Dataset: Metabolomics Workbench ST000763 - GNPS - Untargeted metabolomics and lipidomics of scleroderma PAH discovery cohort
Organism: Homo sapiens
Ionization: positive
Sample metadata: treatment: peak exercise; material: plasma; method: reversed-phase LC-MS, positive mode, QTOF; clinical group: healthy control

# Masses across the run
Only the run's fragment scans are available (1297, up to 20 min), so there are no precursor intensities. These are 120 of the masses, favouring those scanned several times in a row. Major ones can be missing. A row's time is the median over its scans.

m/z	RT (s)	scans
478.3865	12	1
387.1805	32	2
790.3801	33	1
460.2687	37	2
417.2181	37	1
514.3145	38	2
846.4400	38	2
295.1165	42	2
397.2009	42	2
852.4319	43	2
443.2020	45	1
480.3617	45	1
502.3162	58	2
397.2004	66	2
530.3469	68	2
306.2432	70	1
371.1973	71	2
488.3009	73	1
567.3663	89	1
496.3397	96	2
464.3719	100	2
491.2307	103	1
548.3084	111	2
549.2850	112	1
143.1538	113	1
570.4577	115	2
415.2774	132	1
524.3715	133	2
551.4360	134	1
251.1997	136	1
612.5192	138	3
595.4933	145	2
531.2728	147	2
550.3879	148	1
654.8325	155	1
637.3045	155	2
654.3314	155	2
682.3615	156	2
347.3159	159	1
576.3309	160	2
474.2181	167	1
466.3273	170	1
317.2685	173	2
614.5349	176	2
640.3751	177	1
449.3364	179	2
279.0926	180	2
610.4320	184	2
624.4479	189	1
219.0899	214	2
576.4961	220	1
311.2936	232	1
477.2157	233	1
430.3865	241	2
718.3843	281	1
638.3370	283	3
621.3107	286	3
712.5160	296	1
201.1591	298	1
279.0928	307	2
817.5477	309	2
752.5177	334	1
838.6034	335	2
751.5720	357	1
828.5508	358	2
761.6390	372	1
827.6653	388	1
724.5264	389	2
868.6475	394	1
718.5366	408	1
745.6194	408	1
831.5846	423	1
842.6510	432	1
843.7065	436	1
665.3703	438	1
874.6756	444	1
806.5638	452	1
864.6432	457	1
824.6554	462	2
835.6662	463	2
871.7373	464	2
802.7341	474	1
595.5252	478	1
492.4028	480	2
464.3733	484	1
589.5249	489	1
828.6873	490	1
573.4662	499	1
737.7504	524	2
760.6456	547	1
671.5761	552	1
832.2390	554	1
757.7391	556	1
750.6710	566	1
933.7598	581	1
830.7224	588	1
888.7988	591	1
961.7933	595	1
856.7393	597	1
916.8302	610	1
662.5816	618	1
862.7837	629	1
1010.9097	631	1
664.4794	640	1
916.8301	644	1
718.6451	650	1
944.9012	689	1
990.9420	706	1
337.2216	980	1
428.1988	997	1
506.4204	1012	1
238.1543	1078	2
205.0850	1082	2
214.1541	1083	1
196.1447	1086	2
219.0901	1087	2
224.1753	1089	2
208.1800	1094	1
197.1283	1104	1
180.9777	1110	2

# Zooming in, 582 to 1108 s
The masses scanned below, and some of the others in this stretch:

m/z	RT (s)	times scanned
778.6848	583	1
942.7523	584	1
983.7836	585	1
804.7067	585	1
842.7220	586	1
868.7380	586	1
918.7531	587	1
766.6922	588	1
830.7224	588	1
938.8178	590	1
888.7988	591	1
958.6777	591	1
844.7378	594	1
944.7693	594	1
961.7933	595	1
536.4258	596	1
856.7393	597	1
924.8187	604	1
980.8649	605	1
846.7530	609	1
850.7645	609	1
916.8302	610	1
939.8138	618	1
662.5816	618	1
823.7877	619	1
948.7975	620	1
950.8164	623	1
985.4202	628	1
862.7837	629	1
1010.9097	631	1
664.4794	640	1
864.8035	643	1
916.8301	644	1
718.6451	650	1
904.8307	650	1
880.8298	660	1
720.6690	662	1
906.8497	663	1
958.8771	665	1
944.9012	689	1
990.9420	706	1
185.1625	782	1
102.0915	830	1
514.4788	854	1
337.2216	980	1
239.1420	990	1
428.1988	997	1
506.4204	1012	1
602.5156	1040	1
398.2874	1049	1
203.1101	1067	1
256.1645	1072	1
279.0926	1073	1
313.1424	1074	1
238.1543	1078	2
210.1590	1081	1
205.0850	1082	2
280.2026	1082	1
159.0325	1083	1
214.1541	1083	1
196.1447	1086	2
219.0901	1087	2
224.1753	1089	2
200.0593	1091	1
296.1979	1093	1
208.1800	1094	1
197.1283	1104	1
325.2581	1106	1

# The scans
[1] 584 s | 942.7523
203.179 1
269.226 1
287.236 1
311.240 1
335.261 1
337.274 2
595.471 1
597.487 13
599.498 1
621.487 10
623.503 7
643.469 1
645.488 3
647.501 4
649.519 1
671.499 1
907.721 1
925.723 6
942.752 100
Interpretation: triacylglycerol; TG 58:11; C61H96O6; [M+NH4]+. Sum composition; the individual chains are not resolved.
Annotated peaks:
203.179: C15H23+
269.226: C20H29+
287.236: C20H31O+
337.274: C21H37O3+
595.471: C39H63O4+
597.487: C39H65O4+
621.487: C41H65O4+
623.503: C41H67O4+
645.488: C43H65O4+
647.501: C43H67O4+
649.519: C43H69O4+
907.721: C61H95O5+
942.752: precursor

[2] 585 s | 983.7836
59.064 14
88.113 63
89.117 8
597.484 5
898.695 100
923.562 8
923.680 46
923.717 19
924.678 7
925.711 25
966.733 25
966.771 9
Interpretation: Ion formula probably C63H103N2O6+. This ion alone may not settle the call.
Annotated peaks:
88.113: C5H14N+
597.484: C34H65N2O6+
898.695: C58H92NO6+
923.717: C61H95O6+

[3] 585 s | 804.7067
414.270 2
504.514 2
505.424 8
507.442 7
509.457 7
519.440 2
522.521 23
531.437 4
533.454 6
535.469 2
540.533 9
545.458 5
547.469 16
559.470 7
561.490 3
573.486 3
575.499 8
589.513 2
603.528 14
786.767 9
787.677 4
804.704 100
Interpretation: triacylglycerol; TG 47:3; C50H90O6; [M+NH4]+.
Annotated peaks:
504.514: C34H66NO+
505.424: C32H57O4+
507.442: C32H59O4+
509.457: C32H61O4+
519.440: C33H59O4+
545.458: C35H61O4+
561.490: C36H65O4+
573.486: C37H65O4+
804.704: precursor

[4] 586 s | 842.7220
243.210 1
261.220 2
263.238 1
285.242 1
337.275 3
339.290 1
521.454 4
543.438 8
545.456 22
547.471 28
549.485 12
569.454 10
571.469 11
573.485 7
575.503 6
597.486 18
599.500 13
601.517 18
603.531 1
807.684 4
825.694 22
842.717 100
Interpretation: [M+NH4]+ of TG 50:5, C53H92O6 (rule-based lipid annotation).
Annotated peaks:
243.210: C18H27+
285.242: C17H33O3+
337.275: C21H37O3+
339.290: C21H39O3+
545.456: C35H61O4+
547.471: C35H63O4+
575.503: C37H67O4+
597.486: C39H65O4+
807.684: C53H91O5+
825.694: C53H93O6+
842.717: precursor

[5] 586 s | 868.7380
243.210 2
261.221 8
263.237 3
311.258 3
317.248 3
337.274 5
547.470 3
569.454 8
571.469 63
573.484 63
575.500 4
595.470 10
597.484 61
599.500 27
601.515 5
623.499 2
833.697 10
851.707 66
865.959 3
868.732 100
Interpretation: [M+NH4]+ of TG 52:6, C55H94O6 (rule-based lipid annotation). Sum composition; the individual chains are not resolved.
Annotated peaks:
261.221: C18H29O+
263.237: C18H31O+
311.258: C19H35O3+
317.248: C21H33O2+
337.274: C21H37O3+
595.470: C39H63O4+
868.732: precursor

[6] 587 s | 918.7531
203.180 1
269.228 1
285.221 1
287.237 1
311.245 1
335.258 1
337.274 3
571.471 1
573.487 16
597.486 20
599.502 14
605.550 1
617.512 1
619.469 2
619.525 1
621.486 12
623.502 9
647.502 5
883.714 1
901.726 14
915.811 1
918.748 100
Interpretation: Lipid: TG 56:9 (C59H96O6, [M+NH4]+). Sum composition; the individual chains are not resolved.
Annotated peaks:
203.180: C15H23+
269.228: C20H29+
285.221: C20H29O+
287.237: C20H31O+
335.258: C21H35O3+
337.274: C21H37O3+
571.471: C37H63O4+
573.487: C37H65O4+
597.486: C39H65O4+
599.502: C39H67O4+
621.486: C41H65O4+
623.502: C41H67O4+
647.502: C43H67O4+
901.726: C59H97O6+
918.748: precursor

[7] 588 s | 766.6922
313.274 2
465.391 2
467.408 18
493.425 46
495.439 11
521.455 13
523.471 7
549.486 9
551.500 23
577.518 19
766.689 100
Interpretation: Lipid: TG 44:1 (C47H88O6, [M+NH4]+).
Annotated peaks:
313.274: C19H37O3+
467.408: C29H55O4+
493.425: C31H57O4+
495.439: C31H59O4+
521.455: C33H61O4+
523.471: C33H63O4+
577.518: C37H69O4+
766.689: precursor

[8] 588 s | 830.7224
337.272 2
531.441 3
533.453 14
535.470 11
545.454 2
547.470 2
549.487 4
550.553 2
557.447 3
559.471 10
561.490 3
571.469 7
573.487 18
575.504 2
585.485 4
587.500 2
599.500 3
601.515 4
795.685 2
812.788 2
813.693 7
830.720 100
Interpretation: [M+NH4]+ of TG 49:4, C52H92O6 (rule-based lipid annotation). Sum composition; the individual chains are not resolved.
Annotated peaks:
531.441: C34H59O4+
547.470: C35H63O4+
549.487: C35H65O4+
557.447: C35H59NO4+•
559.471: C36H63O4+
561.490: C36H65O4+
573.487: C37H65O4+
575.504: C37H67O4+
795.685: C52H91O5+
830.720: precursor

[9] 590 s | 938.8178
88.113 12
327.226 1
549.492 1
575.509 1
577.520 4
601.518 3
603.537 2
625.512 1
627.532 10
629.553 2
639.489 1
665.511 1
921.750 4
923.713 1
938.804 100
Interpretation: Composition C60H108NO6+; not identified further.
Annotated peaks:
577.520: C37H69O4+
601.518: C39H69O4+
603.537: C39H71O4+
629.553: C41H73O4+

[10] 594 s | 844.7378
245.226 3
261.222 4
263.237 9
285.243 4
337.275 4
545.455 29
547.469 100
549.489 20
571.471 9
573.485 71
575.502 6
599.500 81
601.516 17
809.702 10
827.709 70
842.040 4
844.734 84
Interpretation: Level 3: TG 50:4 | C53H94O6 | [M+NH4]+. Only the total of carbons and double bonds is known.
Annotated peaks:
263.237: C18H31O+
337.275: C21H37O3+
545.455: C35H61O4+
549.489: C35H65O4+
571.471: C37H63O4+
575.502: C37H67O4+
809.702: C53H93O5+
844.734: precursor

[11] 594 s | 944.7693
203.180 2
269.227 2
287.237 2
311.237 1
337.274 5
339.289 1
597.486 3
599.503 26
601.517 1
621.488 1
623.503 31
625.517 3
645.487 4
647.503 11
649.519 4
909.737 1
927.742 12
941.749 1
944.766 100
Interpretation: Lipid: TG 58:10 (C61H98O6, [M+NH4]+).
Annotated peaks:
203.180: C15H23+
269.227: C20H29+
287.237: C20H31O+
311.237: C22H31O+
337.274: C21H37O3+
339.289: C21H39O3+
597.486: C39H65O4+
599.503: C39H67O4+
621.488: C41H65O4+
623.503: C41H67O4+
625.517: C41H69O4+
645.487: C43H65O4+
647.503: C43H67O4+
649.519: C43H69O4+
927.742: C61H99O6+
944.766: precursor

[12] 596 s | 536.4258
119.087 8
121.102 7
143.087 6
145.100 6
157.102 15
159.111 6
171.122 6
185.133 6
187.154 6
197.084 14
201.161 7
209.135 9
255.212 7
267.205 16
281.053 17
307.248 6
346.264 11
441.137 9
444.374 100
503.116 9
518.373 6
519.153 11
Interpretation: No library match. Formula: undetermined. Low-mass fragments fit 157.102 C12H13+, 121.102 C9H13+.

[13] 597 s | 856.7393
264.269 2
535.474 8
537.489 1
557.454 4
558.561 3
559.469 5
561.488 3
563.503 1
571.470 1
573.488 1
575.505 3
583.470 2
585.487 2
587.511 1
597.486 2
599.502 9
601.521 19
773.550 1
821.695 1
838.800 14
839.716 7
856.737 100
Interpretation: triacylglycerol; TG 51:5; C54H94O6; [M+NH4]+.
Annotated peaks:
264.269: C18H34N+
535.474: C34H63O4+
537.489: C34H65O4+
558.561: C38H72NO+
561.488: C36H65O4+
563.503: C36H67O4+
573.488: C37H65O4+
575.505: C37H67O4+
583.470: C38H63O4+
585.487: C38H65O4+
597.486: C39H65O4+
599.502: C39H67O4+
601.521: C39H69O4+
839.716: C54H95O6+
856.737: precursor

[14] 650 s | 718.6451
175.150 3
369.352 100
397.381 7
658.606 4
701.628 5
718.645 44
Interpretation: Fragments are those of a cholesteryl ester. Mass fits CE 22:4, C49H80O2, as [M+NH4]+. The chain is known only by its carbons and double bonds.
Annotated peaks:
369.352: C27H45+
701.628: C49H81O2+
718.645: precursor

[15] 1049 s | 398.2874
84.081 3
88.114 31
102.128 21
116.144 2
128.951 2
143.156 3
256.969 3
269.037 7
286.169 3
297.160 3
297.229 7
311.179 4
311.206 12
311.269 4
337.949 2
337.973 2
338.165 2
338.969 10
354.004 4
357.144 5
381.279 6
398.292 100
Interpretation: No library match. Formula: undetermined. Low-mass fragments fit 116.144 C7H18N+, 102.128 C6H16N+, 84.081 C5H10N+.

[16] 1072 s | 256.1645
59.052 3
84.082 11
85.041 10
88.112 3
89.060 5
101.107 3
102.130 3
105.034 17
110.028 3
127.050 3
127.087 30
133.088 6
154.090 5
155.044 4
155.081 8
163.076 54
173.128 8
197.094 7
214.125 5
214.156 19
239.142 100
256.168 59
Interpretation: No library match. Formula: undetermined. Losses from the precursor: C2H2O to 214.156. Low-mass fragments fit 127.087 C6H11N2O+, 84.082 C5H10N+.

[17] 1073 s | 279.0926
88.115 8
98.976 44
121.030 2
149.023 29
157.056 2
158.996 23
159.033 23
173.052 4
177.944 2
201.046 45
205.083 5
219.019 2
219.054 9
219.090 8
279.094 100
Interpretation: [M+H]+ of C18H15OP: Triphenylphosphine oxide, O=P(c1ccccc1)(c1ccccc1)c1ccccc1, or an isomer much like it.

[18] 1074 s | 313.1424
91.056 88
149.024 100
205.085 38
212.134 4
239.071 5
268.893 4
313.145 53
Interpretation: [M+H]+ of C19H20O4; probably Benzyl butyl phthalate, CCCCOC(=O)c1ccccc1C(=O)OCc1ccccc1 or a near isomer. Likely class: Benzene and substituted derivatives. A better scan would help confirm this.
Annotated peaks:
149.024: C8H5O3+
205.085: C12H13O3+
239.071: C15H11O3+
313.145: precursor

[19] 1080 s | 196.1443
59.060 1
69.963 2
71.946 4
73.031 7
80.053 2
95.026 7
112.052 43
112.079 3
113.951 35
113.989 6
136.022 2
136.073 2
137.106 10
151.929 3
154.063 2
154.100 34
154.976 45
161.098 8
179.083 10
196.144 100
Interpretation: Ion formula probably C10H18N3O+. This ion alone may not settle the call. Some main peaks are unassigned, so the spectrum may be mixed.

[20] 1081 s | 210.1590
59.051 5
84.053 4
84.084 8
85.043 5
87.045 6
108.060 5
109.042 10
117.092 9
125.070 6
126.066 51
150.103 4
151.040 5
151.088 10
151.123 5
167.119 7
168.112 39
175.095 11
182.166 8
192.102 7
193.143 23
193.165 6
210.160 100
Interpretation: Ion formula probably C11H20N3O+. A better scan would help confirm this.

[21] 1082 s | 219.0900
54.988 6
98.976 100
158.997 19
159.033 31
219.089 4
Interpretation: Likely metal adduct ion.

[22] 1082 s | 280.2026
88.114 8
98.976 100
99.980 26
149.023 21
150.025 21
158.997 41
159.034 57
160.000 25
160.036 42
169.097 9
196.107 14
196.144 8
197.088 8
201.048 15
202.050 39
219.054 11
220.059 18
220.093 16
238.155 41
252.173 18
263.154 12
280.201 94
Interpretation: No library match. Formula: undetermined. Losses from the precursor: C2H4 to 252.173.

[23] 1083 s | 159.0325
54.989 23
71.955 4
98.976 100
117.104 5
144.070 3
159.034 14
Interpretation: Likely inorganic or metal-containing ion.

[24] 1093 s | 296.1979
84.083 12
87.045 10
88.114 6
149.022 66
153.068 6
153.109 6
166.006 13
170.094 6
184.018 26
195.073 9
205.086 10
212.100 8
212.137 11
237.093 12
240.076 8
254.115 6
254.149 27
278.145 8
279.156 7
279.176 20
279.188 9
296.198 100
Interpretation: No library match. Formula: undetermined.

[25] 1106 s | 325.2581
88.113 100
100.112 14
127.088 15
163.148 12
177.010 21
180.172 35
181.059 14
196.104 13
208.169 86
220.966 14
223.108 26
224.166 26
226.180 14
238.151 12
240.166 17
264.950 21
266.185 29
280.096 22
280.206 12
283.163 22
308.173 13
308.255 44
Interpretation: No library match. Formula: undetermined. Losses from the precursor: C3H9N to 266.185. Low-mass fragments fit 100.112 C6H14N+, 88.113 C5H14N+.

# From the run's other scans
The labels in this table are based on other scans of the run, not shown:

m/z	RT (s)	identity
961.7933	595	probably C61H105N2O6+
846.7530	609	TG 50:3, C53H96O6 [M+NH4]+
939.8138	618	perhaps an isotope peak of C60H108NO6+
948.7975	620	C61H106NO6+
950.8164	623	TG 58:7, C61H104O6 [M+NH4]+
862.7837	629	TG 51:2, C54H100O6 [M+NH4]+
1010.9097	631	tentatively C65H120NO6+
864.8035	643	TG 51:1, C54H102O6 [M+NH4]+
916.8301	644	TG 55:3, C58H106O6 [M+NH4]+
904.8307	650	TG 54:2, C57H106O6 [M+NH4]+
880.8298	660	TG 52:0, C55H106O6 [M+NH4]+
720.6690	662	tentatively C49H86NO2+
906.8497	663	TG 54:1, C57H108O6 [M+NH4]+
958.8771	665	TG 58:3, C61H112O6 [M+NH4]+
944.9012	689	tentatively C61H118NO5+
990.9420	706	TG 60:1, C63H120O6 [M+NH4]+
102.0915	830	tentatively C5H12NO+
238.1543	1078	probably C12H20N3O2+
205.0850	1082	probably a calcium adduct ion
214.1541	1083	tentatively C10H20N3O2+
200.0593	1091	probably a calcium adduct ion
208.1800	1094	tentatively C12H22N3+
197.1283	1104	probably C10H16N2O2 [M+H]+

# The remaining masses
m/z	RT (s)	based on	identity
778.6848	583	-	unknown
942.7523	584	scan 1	TG 58:11, C61H96O6 [M+NH4]+
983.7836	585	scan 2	tentatively C63H103N2O6+
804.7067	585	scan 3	TG 47:3, C50H90O6 [M+NH4]+
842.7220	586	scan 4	TG 50:5, C53H92O6 [M+NH4]+
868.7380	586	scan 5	TG 52:6, C55H94O6 [M+NH4]+
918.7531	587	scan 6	TG 56:9, C59H96O6 [M+NH4]+
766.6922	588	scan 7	TG 44:1, C47H88O6 [M+NH4]+
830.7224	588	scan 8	TG 49:4, C52H92O6 [M+NH4]+
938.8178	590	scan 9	C60H108NO6+
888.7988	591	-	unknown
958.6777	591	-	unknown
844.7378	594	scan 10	TG 50:4, C53H94O6 [M+NH4]+
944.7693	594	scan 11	TG 58:10, C61H98O6 [M+NH4]+
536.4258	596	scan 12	unknown
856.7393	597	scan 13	TG 51:5, C54H94O6 [M+NH4]+
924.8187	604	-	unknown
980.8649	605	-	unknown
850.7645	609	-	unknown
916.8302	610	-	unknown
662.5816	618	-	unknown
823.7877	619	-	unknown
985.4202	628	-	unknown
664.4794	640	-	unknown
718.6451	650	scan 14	CE 22:4, C49H80O2 [M+NH4]+
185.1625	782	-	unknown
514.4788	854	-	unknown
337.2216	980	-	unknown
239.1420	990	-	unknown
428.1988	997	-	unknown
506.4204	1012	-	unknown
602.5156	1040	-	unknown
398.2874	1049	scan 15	unknown
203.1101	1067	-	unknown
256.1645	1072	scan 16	unknown
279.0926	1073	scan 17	likely Triphenylphosphine oxide or an isomer, C18H15OP [M+H]+, usually a lab contaminant
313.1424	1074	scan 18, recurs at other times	likely Benzyl butyl phthalate or an isomer, C19H20O4 [M+H]+, usually a lab contaminant (perhaps background, or a peak's tail)
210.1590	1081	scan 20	tentatively C11H20N3O+
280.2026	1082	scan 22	unknown
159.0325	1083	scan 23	probably an inorganic or metal-containing ion
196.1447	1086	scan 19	tentatively C10H18N3O+ (the spectrum may be mixed)
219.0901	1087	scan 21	probably a metal adduct ion
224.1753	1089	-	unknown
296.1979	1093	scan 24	unknown
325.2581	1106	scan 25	unknown